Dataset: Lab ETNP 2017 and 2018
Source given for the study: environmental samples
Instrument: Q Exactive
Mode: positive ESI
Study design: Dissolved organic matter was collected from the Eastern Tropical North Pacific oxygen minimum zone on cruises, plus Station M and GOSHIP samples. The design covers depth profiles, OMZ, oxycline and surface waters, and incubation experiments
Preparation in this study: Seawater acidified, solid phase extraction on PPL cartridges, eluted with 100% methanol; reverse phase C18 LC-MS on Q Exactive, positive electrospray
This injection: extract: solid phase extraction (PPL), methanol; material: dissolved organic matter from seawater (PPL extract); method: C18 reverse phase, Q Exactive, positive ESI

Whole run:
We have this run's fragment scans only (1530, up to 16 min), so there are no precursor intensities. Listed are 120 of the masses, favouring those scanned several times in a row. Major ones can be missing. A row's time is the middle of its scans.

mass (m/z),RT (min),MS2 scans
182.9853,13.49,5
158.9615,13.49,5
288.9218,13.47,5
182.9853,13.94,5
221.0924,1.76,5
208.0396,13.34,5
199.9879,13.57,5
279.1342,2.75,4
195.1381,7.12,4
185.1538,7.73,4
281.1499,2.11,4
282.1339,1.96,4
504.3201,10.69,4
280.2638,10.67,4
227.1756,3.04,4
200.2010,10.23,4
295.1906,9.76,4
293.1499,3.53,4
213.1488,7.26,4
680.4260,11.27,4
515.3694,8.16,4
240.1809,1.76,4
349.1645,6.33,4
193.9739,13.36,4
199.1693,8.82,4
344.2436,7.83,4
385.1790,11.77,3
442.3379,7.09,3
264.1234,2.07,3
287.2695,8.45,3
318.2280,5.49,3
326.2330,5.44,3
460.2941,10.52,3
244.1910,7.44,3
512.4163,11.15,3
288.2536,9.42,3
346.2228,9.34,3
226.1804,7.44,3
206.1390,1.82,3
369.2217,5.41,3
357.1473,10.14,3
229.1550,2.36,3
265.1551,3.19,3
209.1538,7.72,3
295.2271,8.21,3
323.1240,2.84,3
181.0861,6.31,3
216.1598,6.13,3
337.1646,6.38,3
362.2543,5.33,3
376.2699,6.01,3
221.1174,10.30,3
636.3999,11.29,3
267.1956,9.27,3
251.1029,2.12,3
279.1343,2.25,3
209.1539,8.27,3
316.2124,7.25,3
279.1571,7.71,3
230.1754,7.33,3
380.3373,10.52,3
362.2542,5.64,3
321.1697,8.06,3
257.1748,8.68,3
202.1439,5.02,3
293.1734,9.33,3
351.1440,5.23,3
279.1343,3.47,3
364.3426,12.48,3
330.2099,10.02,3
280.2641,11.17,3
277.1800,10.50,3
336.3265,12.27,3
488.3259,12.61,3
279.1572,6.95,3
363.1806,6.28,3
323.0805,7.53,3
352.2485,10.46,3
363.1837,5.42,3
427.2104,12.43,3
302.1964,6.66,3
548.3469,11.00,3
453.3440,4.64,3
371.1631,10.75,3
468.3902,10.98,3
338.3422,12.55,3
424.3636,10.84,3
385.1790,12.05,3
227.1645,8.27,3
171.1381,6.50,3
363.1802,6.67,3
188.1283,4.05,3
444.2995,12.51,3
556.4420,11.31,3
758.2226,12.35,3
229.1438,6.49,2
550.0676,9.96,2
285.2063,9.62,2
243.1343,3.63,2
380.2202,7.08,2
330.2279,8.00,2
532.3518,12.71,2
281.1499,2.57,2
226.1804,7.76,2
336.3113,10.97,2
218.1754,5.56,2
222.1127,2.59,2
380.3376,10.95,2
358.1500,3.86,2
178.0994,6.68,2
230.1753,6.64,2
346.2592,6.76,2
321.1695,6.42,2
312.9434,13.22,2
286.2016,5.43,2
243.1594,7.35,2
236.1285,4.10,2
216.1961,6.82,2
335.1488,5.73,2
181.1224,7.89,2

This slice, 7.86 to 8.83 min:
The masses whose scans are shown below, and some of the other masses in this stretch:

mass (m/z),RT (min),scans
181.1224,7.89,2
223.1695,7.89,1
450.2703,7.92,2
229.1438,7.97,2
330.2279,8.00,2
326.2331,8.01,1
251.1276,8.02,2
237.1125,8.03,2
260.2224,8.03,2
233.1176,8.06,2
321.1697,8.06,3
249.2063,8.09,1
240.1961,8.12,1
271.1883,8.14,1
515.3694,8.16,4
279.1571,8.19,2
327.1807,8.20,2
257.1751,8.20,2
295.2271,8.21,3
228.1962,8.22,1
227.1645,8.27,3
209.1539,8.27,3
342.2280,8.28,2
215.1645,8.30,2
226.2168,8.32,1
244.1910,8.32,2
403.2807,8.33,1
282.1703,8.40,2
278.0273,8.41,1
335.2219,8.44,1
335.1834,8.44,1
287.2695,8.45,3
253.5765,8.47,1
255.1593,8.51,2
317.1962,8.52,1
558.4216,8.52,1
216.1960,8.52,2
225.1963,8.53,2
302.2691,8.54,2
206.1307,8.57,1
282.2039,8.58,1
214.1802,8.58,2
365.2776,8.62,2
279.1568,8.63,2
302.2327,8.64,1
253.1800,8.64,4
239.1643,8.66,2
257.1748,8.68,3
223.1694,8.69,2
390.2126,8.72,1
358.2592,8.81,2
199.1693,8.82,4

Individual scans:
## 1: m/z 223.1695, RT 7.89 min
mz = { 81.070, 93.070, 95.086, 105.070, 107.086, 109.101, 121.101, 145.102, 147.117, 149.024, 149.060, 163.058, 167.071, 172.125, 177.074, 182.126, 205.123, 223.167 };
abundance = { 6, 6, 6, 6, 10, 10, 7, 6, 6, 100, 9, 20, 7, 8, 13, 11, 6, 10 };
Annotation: C14H23O2+; most likely C14H22O2 as [M+H]+. No structure assigned. Some main peaks are unassigned, so the spectrum may be mixed.

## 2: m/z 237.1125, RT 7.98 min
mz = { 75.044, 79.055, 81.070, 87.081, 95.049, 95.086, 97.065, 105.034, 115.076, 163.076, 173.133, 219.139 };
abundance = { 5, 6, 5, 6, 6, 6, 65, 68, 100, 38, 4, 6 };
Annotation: C13H17O4+; most likely C13H16O4 as [M+H]+. No structure assigned. Likely class: Benzene and substituted derivatives.
Peak formulas, by exact mass: 75.044 = C3H7O2+; 79.055 = C6H7+; 81.070 = C6H9+; 87.081 = C5H11O+; 95.049 = C6H7O+; 95.086 = C7H11+; 97.065 = C6H9O+; 105.034 = C7H5O+; 115.076 = C6H11O2+; 163.076 = C10H11O2+ (C3H6O2 lost)

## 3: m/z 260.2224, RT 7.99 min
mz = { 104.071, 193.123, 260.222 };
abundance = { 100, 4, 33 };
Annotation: Best ion formula, uncertain: C14H30NO3+.
Peak formulas, by exact mass: 104.071 = C4H10NO2+; 260.222 = C14H30NO3+ (precursor)

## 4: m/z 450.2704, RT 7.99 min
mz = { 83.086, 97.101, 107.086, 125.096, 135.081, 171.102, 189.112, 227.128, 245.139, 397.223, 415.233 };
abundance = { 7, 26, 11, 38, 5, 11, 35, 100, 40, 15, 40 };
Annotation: Best ion formula, uncertain: C21H40NO9+.
Peak formulas, by exact mass: 83.086 = C6H11+; 97.101 = C7H13+; 107.086 = C8H11+; 125.096 = C8H13O+; 135.081 = C9H11O+; 171.102 = C9H15O3+; 189.112 = C9H17O4+; 227.128 = C12H19O4+; 245.139 = C12H21O5+; 397.223 = C21H33O7+ (2 H2O + NH3 lost); 415.233 = C21H35O8+ (H2O + NH3 lost)

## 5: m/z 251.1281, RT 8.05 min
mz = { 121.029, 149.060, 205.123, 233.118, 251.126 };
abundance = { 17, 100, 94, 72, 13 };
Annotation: C14H19O4+; most likely C14H18O4 as [M+H]+. No structure assigned.
Peak formulas, by exact mass: 121.029 = C7H5O2+; 149.060 = C9H9O2+; 205.123 = C13H17O2+ (CH2O2 lost); 233.118 = C14H17O3+ (H2O lost); 251.126 = C14H19O4+ (precursor)
Ranked candidates for C14H18O4 [M+H]+: 0.22 5-(4-ethoxyphenyl)-3-methyl-5-oxopentanoic acid, CCOc1ccc(C(=O)CC(C)CC(=O)O)cc1; 0.17 6-(4-ethoxyphenyl)-6-oxohexanoic acid, CCOc1ccc(C(=O)CCCCC(=O)O)cc1; 0.61 none of these

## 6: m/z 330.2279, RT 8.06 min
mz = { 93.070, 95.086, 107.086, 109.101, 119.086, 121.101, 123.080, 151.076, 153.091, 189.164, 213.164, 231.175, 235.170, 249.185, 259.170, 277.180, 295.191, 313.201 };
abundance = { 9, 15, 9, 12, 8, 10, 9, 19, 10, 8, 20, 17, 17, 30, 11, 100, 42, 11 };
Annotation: Ion formula C17H32NO5+; adduct and structure open.
Peak formulas, by exact mass: 93.070 = C7H9+; 95.086 = C7H11+; 107.086 = C8H11+; 109.101 = C8H13+; 119.086 = C9H11+; 123.080 = C8H11O+; 151.076 = C9H11O2+; 153.091 = C9H13O2+; 189.164 = C14H21+; 213.164 = C16H21+; 231.175 = C16H23O+; 235.170 = C15H23O2+; 249.185 = C16H25O2+; 259.170 = C17H23O2+; 277.180 = C17H25O3+ (2 H2O + NH3 lost); 295.191 = C17H27O4+ (H2O + NH3 lost); 313.201 = C17H29O5+ (NH3 lost)

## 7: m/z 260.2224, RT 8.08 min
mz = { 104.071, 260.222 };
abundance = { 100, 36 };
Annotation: Best ion formula, uncertain: C14H30NO3+.
Peak formulas, by exact mass: 104.071 = C4H10NO2+; 260.222 = C14H30NO3+ (precursor)

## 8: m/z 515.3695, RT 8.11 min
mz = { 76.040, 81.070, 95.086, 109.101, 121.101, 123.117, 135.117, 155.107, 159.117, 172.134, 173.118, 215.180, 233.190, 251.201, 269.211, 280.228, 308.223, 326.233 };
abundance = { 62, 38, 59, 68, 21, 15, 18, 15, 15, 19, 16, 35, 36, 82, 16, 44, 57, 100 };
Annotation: C27H51N2O7+; most likely C27H47NO7 as [M+NH4]+. No structure assigned.
Peak formulas, by exact mass: 76.040 = C2H6NO2+; 81.070 = C6H9+; 95.086 = C7H11+; 109.101 = C8H13+; 123.117 = C9H15+; 135.117 = C10H15+; 155.107 = C9H15O2+; 159.117 = C12H15+; 172.134 = C9H18NO2+; 173.118 = C9H17O3+; 215.180 = C16H23+; 233.190 = C16H25O+; 251.201 = C16H27O2+; 269.211 = C16H29O3+; 280.228 = C17H30NO2+; 308.223 = C18H30NO3+; 326.233 = C18H32NO4+

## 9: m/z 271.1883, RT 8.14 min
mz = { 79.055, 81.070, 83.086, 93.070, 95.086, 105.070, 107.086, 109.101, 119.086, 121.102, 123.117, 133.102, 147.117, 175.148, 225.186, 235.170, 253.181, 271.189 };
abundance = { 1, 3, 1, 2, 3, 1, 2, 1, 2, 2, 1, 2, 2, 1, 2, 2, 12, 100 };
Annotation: C13H28NaO4+; most likely C13H28O4 as [M+Na]+. No structure assigned. This ion alone may not settle the call.
Peak formulas, by exact mass: 79.055 = C6H7+; 81.070 = C6H9+; 83.086 = C6H11+; 93.070 = C7H9+; 95.086 = C7H11+; 105.070 = C8H9+; 107.086 = C8H11+; 109.101 = C8H13+; 119.086 = C9H11+; 123.117 = C9H15+; 133.102 = C10H13+; 147.117 = C11H15+; 175.148 = C13H19+; 271.189 = C13H28NaO4+ (precursor)

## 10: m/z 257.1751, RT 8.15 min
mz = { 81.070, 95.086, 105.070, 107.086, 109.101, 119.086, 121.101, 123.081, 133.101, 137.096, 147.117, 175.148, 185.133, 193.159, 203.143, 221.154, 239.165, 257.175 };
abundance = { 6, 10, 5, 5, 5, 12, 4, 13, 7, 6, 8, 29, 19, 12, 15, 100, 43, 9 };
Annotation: Tentatively the lipid FA 14:2;O2 (C14H24O4, [M+H]+).
Peak formulas, by exact mass: 81.070 = C6H9+; 95.086 = C7H11+; 105.070 = C8H9+; 107.086 = C8H11+; 109.101 = C8H13+; 119.086 = C9H11+; 123.081 = C8H11O+; 133.101 = C10H13+; 137.096 = C9H13O+; 147.117 = C11H15+; 175.148 = C13H19+; 185.133 = C14H17+; 193.159 = C13H21O+ (CH2O2 + H2O lost); 203.143 = C14H19O+ (3 H2O lost); 221.154 = C14H21O2+ (2 H2O lost); 239.165 = C14H23O3+ (H2O lost); 257.175 = C14H25O4+ (precursor)

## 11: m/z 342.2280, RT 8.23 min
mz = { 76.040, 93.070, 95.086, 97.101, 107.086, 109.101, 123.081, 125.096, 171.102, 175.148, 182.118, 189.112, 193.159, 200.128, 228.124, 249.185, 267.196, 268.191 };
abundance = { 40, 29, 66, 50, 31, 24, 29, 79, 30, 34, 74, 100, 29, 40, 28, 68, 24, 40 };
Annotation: Tentatively the lipid FA 16:2;O2 amide of glycine (C18H31NO5, [M+H]+).
Peak formulas, by exact mass: 76.040 = C2H6NO2+; 93.070 = C7H9+; 95.086 = C7H11+; 97.101 = C7H13+; 107.086 = C8H11+; 109.101 = C8H13+; 123.081 = C8H11O+; 125.096 = C8H13O+; 171.102 = C9H15O3+; 175.148 = C13H19+; 182.118 = C10H16NO2+; 189.112 = C9H17O4+; 193.159 = C13H21O+; 200.128 = C10H18NO3+; 228.124 = C11H18NO4+; 249.185 = C16H25O2+ (C2H7NO3 lost); 267.196 = C16H27O3+ (C2H5NO2 lost); 268.191 = C15H26NO3+ (C3H6O2 lost)

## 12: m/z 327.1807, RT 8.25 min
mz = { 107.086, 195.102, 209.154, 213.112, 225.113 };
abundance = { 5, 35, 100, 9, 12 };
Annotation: C17H27O6+; most likely C17H26O6 as [M+H]+. No structure assigned.
Peak formulas, by exact mass: 107.086 = C8H11+; 195.102 = C11H15O3+; 209.154 = C13H21O2+; 213.112 = C11H17O4+; 225.113 = C12H17O4+

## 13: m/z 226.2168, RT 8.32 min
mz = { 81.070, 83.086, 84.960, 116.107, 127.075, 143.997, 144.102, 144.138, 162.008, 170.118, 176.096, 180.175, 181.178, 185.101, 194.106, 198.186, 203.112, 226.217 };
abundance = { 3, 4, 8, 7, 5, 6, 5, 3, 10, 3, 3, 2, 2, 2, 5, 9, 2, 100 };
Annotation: Best ion formula, uncertain: C14H28NO+. The call may need more than this one scan.

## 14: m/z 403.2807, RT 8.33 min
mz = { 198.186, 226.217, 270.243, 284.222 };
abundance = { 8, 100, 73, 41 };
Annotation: C20H39N2O6+; most likely C20H38N2O6 as [M+H]+. No structure assigned.
Peak formulas, by exact mass: 198.186 = C12H24NO+; 226.217 = C14H28NO+; 270.243 = C16H32NO2+; 284.222 = C16H30NO3+
Ranked candidates for C20H38N2O6 [M+H]+: 0.28 CCCCCCCCCCCC(=O)N(CCO)CCN(CC(=O)O)CC(=O)O; 0.08 CCCCCCCCCCCC(=O)NCCN(CCOCC(=O)O)CC(=O)O; 0.64 none of these

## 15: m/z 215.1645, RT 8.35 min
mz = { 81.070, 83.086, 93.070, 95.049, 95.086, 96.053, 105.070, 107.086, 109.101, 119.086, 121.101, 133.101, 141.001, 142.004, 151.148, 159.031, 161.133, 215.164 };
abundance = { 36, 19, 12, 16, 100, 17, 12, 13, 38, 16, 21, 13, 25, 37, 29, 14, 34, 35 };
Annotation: C12H23O3+; most likely C12H22O3 as [M+H]+. No structure assigned.
Peak formulas, by exact mass: 81.070 = C6H9+; 83.086 = C6H11+; 93.070 = C7H9+; 95.049 = C6H7O+; 95.086 = C7H11+; 105.070 = C8H9+; 107.086 = C8H11+; 109.101 = C8H13+; 119.086 = C9H11+; 133.101 = C10H13+; 151.148 = C11H19+ (CH2O2 + H2O lost); 161.133 = C12H17+ (3 H2O lost); 215.164 = C12H23O3+ (precursor)

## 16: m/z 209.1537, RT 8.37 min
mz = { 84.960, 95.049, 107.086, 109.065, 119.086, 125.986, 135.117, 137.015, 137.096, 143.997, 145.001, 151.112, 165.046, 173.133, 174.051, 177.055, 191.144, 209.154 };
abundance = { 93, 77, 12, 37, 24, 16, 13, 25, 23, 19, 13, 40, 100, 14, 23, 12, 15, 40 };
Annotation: Ion formula C13H21O2+; adduct and structure open.

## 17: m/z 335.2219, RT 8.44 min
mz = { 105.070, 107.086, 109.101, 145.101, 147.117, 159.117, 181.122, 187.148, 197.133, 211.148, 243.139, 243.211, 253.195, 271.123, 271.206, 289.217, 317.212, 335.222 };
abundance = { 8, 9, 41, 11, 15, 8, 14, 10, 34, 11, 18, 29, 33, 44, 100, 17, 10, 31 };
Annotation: C20H31O4+; most likely C20H30O4 as [M+H]+. No structure assigned.
Peak formulas, by exact mass: 105.070 = C8H9+; 107.086 = C8H11+; 109.101 = C8H13+; 145.101 = C11H13+; 147.117 = C11H15+; 159.117 = C12H15+; 181.122 = C11H17O2+; 187.148 = C14H19+; 243.211 = C18H27+ (C2H4O4 lost); 253.195 = C19H25+; 271.206 = C19H27O+ (CH2O2 + H2O lost); 289.217 = C19H29O2+ (CH2O2 lost); 317.212 = C20H29O3+ (H2O lost); 335.222 = C20H31O4+ (precursor)
Ranked candidates for C20H30O4 [M+H]+: 0.07 C=CC1(C)CC(O)C2(CCC3C(C)(C(=O)O)CCCC3(C)C2=O)C1; 0.03 CC(C)C1(O)C=C2C(=O)CC3C(C)(C(=O)O)CCCC3(C)C2CC1; 0.90 none of these

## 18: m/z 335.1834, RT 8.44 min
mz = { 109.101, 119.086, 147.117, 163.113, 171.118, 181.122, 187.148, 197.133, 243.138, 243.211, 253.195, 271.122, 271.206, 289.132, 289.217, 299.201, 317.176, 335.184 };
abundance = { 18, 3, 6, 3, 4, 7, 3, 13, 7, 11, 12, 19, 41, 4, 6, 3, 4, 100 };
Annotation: Best ion formula, uncertain: C17H28NaO5+. This ion alone may not settle the call.

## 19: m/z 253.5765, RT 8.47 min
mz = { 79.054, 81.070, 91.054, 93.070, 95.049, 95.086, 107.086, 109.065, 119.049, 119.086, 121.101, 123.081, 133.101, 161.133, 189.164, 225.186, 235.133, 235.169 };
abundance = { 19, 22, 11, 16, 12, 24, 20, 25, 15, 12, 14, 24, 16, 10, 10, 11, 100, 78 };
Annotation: No confident formula. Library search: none.

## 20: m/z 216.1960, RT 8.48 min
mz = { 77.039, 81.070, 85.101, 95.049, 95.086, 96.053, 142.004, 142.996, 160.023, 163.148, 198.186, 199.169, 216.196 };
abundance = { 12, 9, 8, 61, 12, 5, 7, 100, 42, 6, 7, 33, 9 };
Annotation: Best ion formula, uncertain: C12H26NO2+. Some main peaks are unassigned, so the spectrum may be mixed.

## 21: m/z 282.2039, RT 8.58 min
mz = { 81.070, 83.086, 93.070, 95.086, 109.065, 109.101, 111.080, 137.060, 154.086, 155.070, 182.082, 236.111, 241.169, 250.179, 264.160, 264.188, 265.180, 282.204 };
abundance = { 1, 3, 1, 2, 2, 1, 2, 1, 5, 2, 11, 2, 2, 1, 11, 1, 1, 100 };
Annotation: Fragments with one fitting formula: 83.086 C6H11+, 81.070 C6H9+. No confident formula. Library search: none.

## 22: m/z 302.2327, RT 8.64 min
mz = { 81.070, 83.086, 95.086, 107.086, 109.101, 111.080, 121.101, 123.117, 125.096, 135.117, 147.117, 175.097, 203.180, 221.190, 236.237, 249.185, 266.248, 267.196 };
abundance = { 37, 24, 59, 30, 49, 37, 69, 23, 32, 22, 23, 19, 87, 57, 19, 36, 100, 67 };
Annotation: C16H32NO4+; most likely C16H28O4 as [M+NH4]+. No structure assigned.
Peak formulas, by exact mass: 81.070 = C6H9+; 83.086 = C6H11+; 95.086 = C7H11+; 107.086 = C8H11+; 109.101 = C8H13+; 111.080 = C7H11O+; 123.117 = C9H15+; 125.096 = C8H13O+; 135.117 = C10H15+; 147.117 = C11H15+; 175.097 = C8H15O4+; 203.180 = C15H23+; 221.190 = C15H25O+; 249.185 = C16H25O2+ (2 H2O + NH3 lost); 267.196 = C16H27O3+ (H2O + NH3 lost)

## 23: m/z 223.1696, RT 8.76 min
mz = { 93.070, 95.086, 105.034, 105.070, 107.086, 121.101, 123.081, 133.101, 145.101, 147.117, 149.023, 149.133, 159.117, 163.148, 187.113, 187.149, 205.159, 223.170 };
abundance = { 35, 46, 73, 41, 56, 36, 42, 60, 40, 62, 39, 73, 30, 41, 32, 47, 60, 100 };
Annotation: Ion formula C14H23O2+; adduct and structure open.
Peak formulas, by exact mass: 93.070 = C7H9+; 95.086 = C7H11+; 105.034 = C7H5O+; 105.070 = C8H9+; 107.086 = C8H11+; 123.081 = C8H11O+; 133.101 = C10H13+ (C4H10O2 lost); 145.101 = C11H13+; 147.117 = C11H15+ (C3H8O2 lost); 149.133 = C11H17+ (C3H6O2 lost); 159.117 = C12H15+; 163.148 = C12H19+ (C2H4O2 lost); 187.149 = C14H19+ (2 H2O lost); 205.159 = C14H21O+ (H2O lost); 223.170 = C14H23O2+ (precursor)

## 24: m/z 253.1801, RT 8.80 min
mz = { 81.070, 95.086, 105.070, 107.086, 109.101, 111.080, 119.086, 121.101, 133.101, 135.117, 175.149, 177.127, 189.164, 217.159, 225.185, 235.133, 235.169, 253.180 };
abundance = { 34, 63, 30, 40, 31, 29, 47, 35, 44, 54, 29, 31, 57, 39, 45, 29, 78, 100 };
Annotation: Ion formula C15H25O3+; adduct and structure open.
Peak formulas, by exact mass: 81.070 = C6H9+; 95.086 = C7H11+; 105.070 = C8H9+; 107.086 = C8H11+; 109.101 = C8H13+; 111.080 = C7H11O+; 119.086 = C9H11+; 133.101 = C10H13+; 135.117 = C10H15+; 175.149 = C13H19+ (C2H6O3 lost); 177.127 = C12H17O+ (C3H8O2 lost); 189.164 = C14H21+ (CH2O2 + H2O lost); 217.159 = C15H21O+ (2 H2O lost); 225.185 = C14H25O2+ (CO lost); 235.169 = C15H23O2+ (H2O lost); 253.180 = C15H25O3+ (precursor)

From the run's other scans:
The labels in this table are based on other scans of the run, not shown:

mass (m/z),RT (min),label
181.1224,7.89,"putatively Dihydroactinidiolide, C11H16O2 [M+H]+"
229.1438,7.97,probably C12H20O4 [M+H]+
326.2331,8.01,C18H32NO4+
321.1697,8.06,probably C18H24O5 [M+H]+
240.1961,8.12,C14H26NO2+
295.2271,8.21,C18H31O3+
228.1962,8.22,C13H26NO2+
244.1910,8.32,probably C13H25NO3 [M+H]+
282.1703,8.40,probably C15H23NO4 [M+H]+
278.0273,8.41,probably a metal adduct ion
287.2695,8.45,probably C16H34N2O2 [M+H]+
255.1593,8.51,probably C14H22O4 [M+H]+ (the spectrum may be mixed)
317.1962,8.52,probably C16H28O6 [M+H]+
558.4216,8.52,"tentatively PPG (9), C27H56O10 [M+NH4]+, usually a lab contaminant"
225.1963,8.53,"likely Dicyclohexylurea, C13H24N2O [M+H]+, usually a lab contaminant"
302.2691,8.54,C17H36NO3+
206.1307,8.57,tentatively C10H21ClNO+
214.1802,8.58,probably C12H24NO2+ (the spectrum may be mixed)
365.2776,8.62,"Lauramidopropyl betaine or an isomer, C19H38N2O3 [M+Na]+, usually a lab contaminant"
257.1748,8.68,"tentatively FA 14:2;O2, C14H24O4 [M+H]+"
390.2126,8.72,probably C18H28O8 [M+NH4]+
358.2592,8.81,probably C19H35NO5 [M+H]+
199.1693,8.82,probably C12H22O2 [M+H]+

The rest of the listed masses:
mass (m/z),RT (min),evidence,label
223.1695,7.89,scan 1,probably C14H22O2 [M+H]+ (the spectrum may be mixed)
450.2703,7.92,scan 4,tentatively C21H40NO9+
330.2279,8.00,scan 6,C17H32NO5+
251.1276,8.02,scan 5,probably C14H18O4 [M+H]+
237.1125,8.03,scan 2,probably C13H16O4 [M+H]+
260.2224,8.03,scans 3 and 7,tentatively C14H30NO3+
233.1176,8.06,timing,probably [M+H-H2O]+ of the molecule that gives 251.1276 (C14H18O4)
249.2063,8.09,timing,probably [M+H]+ of the molecule that gives 271.1883 (C13H28O4)
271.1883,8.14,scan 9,probably C13H28O4 [M+Na]+
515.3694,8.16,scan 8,probably C27H47NO7 [M+NH4]+
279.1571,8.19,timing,probably [M+Na]+ of the molecule that gives 257.1751 (tentatively FA 14:2;O2)
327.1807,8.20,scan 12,probably C17H26O6 [M+H]+
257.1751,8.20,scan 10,"tentatively FA 14:2;O2, C14H24O4 [M+H]+"
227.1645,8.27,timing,probably [M+H-NH3]+ of the molecule that gives 244.1910 (C13H25NO3)
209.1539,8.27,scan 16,probably C13H21O2+
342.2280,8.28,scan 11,"tentatively FA 16:2;O2 amide of glycine, C18H31NO5 [M+H]+"
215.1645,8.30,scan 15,probably C12H22O3 [M+H]+
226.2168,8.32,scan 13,tentatively C14H28NO+
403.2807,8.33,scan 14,probably C20H38N2O6 [M+H]+
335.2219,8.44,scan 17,probably C20H30O4 [M+H]+
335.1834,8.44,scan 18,tentatively C17H28NaO5+
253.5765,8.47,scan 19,not assigned
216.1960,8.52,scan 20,tentatively C12H26NO2+ (the spectrum may be mixed)
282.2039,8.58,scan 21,not assigned
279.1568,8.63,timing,probably [M+Na]+ of the molecule that gives 257.1748 (tentatively FA 14:2;O2)
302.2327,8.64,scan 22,probably C16H28O4 [M+NH4]+
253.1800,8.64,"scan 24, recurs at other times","C15H25O3+ (perhaps background, or a peak's tail)"
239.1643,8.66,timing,probably [M+H-H2O]+ of the molecule that gives 257.1748 (tentatively FA 14:2;O2)
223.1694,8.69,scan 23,C14H23O2+

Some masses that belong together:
- At 8.02 min, 2 masses probably come from one molecule, C14H18O4: 251.1276 [M+H]+ and 233.1176 [M+H-H2O]+.
- At 8.14 min, 2 masses probably come from one molecule, C13H28O4: 271.1883 [M+Na]+ and 249.2063 [M+H]+.
- At 8.20 min, 2 masses probably come from one molecule, tentatively FA 14:2;O2 (C14H24O4): 257.1751 [M+H]+ and 279.1571 [M+Na]+.
- At 8.32 min, 2 masses probably come from one molecule, C13H25NO3: 244.1910 [M+H]+ and 227.1645 [M+H-NH3]+.
- At 8.68 min, 3 masses probably come from one molecule, tentatively FA 14:2;O2 (C14H24O4): 257.1748 [M+H]+, 279.1568 [M+Na]+ and 239.1643 [M+H-H2O]+.